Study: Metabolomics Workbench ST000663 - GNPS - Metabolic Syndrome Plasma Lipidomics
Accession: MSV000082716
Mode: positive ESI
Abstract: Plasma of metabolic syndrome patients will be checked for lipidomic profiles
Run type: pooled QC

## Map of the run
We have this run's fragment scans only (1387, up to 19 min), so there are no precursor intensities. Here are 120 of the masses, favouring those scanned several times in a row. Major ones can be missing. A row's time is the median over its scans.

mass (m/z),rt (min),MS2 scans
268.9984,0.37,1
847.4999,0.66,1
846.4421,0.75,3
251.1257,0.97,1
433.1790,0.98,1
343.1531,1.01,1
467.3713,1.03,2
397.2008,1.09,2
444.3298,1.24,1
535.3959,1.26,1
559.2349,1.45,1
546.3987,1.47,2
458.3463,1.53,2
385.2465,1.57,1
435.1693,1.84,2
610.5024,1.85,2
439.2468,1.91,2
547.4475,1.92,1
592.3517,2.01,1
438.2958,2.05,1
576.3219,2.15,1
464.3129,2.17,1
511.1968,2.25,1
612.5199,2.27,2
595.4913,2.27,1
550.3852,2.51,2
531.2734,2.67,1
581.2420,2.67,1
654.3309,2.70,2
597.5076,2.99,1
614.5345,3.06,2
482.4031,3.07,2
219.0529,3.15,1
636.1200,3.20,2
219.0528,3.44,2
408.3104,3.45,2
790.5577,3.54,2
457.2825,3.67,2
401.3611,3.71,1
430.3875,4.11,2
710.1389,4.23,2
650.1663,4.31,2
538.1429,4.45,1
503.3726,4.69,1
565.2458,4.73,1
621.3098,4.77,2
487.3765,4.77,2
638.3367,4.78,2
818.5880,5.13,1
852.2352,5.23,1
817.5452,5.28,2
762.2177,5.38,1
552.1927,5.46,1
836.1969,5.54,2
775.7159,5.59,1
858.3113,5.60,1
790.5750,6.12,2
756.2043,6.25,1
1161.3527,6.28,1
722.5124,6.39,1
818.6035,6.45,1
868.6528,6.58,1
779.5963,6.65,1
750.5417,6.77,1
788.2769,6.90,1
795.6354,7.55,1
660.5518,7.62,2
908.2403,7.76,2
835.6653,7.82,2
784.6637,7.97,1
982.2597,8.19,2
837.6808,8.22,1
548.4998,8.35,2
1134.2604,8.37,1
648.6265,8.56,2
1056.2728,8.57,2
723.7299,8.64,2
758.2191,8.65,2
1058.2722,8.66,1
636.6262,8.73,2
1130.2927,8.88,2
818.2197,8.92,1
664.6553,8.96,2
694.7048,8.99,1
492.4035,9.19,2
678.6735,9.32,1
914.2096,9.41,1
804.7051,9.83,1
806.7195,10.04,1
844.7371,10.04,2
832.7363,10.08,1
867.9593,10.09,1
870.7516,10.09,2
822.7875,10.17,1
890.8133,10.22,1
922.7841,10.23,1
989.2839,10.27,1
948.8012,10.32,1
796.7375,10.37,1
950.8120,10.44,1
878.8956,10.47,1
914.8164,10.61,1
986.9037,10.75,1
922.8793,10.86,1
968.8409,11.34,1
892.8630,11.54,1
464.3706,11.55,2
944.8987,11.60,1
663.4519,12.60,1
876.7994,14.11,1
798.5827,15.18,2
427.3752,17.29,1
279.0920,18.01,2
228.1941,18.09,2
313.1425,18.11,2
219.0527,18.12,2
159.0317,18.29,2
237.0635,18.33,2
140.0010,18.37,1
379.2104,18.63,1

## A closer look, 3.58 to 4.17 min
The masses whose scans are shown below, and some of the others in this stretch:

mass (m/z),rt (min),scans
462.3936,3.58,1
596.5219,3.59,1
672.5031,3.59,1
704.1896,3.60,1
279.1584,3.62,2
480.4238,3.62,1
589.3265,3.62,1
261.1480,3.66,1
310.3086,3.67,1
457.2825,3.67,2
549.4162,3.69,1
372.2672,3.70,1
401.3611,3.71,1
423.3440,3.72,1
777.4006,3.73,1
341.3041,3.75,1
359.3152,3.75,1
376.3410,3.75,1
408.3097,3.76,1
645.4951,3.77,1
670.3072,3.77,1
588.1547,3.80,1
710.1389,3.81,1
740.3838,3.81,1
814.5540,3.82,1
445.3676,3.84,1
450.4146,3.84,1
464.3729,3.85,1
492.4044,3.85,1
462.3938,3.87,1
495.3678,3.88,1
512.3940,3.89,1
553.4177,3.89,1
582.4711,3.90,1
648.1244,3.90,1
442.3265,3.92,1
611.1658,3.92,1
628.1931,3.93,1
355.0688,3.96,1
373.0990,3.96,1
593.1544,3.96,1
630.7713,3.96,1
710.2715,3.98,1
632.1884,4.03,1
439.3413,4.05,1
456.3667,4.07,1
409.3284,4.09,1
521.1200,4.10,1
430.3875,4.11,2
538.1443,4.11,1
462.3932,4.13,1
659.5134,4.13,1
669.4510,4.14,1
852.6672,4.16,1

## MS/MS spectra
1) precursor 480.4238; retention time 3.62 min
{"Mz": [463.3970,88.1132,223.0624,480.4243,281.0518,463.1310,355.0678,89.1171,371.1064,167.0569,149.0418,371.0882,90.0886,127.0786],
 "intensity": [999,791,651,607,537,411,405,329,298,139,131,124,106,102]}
Losses from the precursor: NH3 to 463.3970.

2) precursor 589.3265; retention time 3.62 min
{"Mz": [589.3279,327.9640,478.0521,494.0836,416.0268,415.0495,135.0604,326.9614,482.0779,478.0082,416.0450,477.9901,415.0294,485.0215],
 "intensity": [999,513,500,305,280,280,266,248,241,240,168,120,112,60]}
Best ion formula, uncertain: C35H45N2O6+. This ion alone may not settle the call. Much of the strong signal is not assigned to this ion.

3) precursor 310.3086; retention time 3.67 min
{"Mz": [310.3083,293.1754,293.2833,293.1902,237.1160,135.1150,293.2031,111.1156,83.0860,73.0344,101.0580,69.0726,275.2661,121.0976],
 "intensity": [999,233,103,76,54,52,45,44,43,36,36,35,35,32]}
Losses from the precursor: NH3 to 293.2833. Best ion formula, uncertain: C20H40NO+. A better scan would help confirm this.

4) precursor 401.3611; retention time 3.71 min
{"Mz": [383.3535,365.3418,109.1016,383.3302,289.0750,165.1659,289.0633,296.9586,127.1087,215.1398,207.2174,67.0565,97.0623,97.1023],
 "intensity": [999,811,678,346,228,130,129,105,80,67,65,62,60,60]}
Losses from the precursor: 2 H2O to 365.3418. Ranked ion formulas (unconfirmed): C24H49O4+, score 0.91. The first would be C24H48O4 as [M+H]+. Under C24H49O4+: assigned ions: 383.3535 C24H47O3+, 365.3418 C24H45O2+, 109.1016 C8H13+.

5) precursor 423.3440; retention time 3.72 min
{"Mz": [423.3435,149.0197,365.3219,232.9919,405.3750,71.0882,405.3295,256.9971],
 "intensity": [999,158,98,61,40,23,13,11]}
Ion formula C24H48NaO4+; adduct and structure open. This ion alone may not settle the call.

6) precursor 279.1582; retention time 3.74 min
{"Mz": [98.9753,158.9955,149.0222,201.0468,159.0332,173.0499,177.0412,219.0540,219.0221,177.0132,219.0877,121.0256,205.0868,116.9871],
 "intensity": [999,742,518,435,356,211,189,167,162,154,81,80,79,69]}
Reads as calcium adduct ion (CaC10H27N2O4+).

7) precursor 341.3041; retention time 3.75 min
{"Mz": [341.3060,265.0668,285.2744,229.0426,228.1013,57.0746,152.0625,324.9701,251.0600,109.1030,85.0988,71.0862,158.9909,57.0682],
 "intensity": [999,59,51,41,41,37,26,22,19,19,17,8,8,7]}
Best ion formula, uncertain: C21H41O3+.

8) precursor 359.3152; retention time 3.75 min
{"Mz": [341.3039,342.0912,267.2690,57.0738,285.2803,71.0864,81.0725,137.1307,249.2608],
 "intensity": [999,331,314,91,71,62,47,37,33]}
Losses from the precursor: H2O to 341.3039. Fragments: 341.3039 C21H41O3+, 285.2803 C18H37O2+, 267.2690 C18H35O+. Likely the lipid MG 18:0 (C21H42O4, [M+H]+).

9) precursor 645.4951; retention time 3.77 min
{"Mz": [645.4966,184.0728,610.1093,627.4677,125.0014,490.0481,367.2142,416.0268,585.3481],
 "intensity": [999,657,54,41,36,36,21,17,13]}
Lipid: SM 30:2;O2 (C35H69N2O6P, [M+H]+).

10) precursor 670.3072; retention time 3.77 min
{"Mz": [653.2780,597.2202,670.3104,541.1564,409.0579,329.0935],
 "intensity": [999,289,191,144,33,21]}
Unknown.

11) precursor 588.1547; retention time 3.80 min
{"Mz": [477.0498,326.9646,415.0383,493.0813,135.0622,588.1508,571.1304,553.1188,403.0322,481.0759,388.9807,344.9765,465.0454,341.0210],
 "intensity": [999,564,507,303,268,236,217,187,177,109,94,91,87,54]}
Losses from the precursor: NH3 to 571.1304, H2O + NH3 to 553.1188.

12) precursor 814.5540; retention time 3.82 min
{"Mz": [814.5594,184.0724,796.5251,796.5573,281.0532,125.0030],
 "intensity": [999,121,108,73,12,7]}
Likely formula C44H80NO10P ([M+H]+, ion C44H81NO10P+).

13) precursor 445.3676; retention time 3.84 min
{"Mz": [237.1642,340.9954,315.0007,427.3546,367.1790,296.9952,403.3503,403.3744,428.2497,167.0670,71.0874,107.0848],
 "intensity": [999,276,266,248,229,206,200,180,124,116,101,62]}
Assigned product ions: 427.3546 C29H47O2+, 237.1642 C18H21+, 107.0848 C8H11+. Best ion formula, uncertain: C29H49O3+.

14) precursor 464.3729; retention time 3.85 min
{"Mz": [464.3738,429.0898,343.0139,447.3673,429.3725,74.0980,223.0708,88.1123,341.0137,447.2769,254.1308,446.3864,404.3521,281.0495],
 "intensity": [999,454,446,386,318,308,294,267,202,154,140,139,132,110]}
Likely siloxane background ion. A better scan would help confirm this.

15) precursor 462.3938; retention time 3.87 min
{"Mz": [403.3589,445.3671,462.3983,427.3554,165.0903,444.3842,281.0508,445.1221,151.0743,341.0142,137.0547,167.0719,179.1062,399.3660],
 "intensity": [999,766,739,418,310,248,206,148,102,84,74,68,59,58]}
Losses from the precursor: NH3 to 445.3671, H2O to 444.3842, H2O + NH3 to 427.3554.

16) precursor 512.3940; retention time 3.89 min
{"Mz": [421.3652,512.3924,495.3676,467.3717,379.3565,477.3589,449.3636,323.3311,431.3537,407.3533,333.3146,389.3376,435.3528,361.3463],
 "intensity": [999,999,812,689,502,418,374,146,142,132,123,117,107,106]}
Likely formula C29H50O6 ([M+NH4]+, ion C29H54NO6+).

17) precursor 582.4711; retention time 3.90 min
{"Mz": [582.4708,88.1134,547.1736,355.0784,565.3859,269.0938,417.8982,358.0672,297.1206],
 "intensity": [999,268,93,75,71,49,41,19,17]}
Best ion formula, uncertain: C34H64NO6+. A better scan would help confirm this.

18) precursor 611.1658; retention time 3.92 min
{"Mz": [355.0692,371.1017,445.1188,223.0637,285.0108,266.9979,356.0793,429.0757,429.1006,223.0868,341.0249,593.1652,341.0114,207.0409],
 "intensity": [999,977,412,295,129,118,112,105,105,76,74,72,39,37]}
Likely siloxane background ion.

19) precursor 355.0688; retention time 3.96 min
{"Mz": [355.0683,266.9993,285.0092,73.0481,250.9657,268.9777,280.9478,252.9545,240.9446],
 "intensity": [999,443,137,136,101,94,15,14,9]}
Likely siloxane background ion.

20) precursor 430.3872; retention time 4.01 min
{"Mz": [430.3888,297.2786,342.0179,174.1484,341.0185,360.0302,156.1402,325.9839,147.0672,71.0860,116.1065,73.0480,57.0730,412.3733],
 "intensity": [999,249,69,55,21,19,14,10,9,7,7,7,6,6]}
Ranked ion formulas (unconfirmed): C25H52NO4+, score 0.84. The first would be C25H51NO4 as [M+H]+. Under C25H52NO4+: peaks explained: 297.2786 C19H37O2+, 174.1484 C9H20NO2+.

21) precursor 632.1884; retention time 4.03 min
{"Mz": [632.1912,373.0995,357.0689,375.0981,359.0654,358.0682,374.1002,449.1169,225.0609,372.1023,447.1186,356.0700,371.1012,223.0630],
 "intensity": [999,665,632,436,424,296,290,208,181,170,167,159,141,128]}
No annotation.

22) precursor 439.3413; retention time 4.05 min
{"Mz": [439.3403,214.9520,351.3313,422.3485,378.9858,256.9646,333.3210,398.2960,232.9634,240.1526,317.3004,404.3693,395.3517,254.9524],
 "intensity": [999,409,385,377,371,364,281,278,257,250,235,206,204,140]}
Losses from the precursor: CO2 to 395.3517. Ion formula C26H47O5+; adduct and structure open. This ion alone may not settle the call. Much of the strong signal is not assigned to this ion.

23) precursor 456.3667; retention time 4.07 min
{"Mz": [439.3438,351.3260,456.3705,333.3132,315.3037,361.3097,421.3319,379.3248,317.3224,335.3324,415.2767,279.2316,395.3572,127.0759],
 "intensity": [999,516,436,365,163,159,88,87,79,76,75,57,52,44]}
Peaks explained: 439.3438 C26H47O5+, 351.3260 C23H43O2+, 333.3132 C23H41O+, 315.3037 C23H39+. Likely formula C26H46O5 ([M+NH4]+, ion C26H50NO5+).
Chance of each structure for C26H46O5 [M+NH4]+: CCCCCCCCCCCCCCCCCC=C1CC(CO)(COC(C)=O)OC1=O, p=0.46; not listed, p=0.54

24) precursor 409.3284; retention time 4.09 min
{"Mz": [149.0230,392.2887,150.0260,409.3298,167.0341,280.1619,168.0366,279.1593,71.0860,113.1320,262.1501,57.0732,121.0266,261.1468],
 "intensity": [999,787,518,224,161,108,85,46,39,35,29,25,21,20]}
Best ion formula, uncertain: C23H46NaO4+. This ion alone may not settle the call.

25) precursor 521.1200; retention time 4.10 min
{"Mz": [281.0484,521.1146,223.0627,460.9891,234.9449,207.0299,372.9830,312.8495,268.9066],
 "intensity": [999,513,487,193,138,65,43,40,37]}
Likely siloxane background ion.

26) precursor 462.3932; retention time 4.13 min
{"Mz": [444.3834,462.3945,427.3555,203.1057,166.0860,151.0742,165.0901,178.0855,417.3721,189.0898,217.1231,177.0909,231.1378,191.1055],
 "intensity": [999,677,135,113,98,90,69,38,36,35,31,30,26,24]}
Peaks explained: 444.3834 C29H50NO2+, 427.3555 C29H47O2+, 203.1057 C13H15O2+. Best ion formula, uncertain: C29H52NO3+.

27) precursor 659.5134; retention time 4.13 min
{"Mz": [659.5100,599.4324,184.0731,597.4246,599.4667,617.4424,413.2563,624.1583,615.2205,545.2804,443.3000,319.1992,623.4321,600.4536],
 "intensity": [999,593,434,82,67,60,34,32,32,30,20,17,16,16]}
sphingomyelin; SM 31:2;O2; C36H71N2O6P; [M+H]+. Sum composition; the individual chains are not resolved.

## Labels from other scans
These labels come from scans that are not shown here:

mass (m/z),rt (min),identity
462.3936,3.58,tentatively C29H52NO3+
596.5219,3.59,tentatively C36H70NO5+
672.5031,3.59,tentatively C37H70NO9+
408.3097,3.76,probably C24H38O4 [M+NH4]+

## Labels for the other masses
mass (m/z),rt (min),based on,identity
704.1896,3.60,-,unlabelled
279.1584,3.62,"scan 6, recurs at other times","probably a calcium adduct ion (perhaps background, or a peak's tail)"
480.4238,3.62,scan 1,unlabelled
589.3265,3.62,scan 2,tentatively C35H45N2O6+ (the spectrum may be mixed)
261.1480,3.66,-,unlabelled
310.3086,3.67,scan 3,tentatively C20H40NO+
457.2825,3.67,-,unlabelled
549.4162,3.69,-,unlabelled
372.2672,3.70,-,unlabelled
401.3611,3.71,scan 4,unlabelled
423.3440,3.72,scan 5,probably C24H48NaO4+
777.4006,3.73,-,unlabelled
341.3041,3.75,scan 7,tentatively C21H41O3+
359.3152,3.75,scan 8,"likely MG 18:0, C21H42O4 [M+H]+"
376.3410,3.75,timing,probably [M+NH4]+ of the molecule that gives 359.3152 (likely MG 18:0)
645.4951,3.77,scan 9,"SM 30:2;O2, C35H69N2O6P [M+H]+"
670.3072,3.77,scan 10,unlabelled
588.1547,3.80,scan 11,unlabelled
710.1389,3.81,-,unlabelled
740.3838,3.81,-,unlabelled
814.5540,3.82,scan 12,probably C44H80NO10P [M+H]+
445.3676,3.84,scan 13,tentatively C29H49O3+
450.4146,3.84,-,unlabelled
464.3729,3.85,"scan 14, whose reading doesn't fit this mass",unlabelled
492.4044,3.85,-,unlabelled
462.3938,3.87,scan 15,unlabelled
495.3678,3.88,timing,probably [M+H]+ of the molecule that gives 512.3940 (C29H50O6)
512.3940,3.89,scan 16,probably C29H50O6 [M+NH4]+
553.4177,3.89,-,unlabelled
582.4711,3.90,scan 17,tentatively C34H64NO6+
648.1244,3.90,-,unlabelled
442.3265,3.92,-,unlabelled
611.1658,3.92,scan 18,probably a siloxane background ion
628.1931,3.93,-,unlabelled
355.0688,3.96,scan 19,probably a siloxane background ion
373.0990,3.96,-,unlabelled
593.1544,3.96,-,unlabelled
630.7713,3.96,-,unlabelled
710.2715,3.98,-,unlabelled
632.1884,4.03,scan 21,unlabelled
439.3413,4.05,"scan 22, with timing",probably [M+H]+ of the molecule that gives 456.3667 (C26H46O5)
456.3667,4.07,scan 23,probably C26H46O5 [M+NH4]+
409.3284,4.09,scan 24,tentatively C23H46NaO4+
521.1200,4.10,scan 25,probably a siloxane background ion
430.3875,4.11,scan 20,unlabelled
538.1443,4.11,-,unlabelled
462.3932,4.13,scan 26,tentatively C29H52NO3+
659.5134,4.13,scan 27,"SM 31:2;O2, C36H71N2O6P [M+H]+"
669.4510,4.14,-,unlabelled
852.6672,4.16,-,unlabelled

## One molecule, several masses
- At 3.75 min, 2 masses probably come from one molecule, likely MG 18:0 (C21H42O4): 359.3152 [M+H]+ and 376.3410 [M+NH4]+.
- At 3.89 min, 2 masses probably come from one molecule, C29H50O6: 512.3940 [M+NH4]+ and 495.3678 [M+H]+.
- At 4.07 min, 2 masses probably come from one molecule, C26H46O5: 456.3667 [M+NH4]+ and 439.3413 [M+H]+.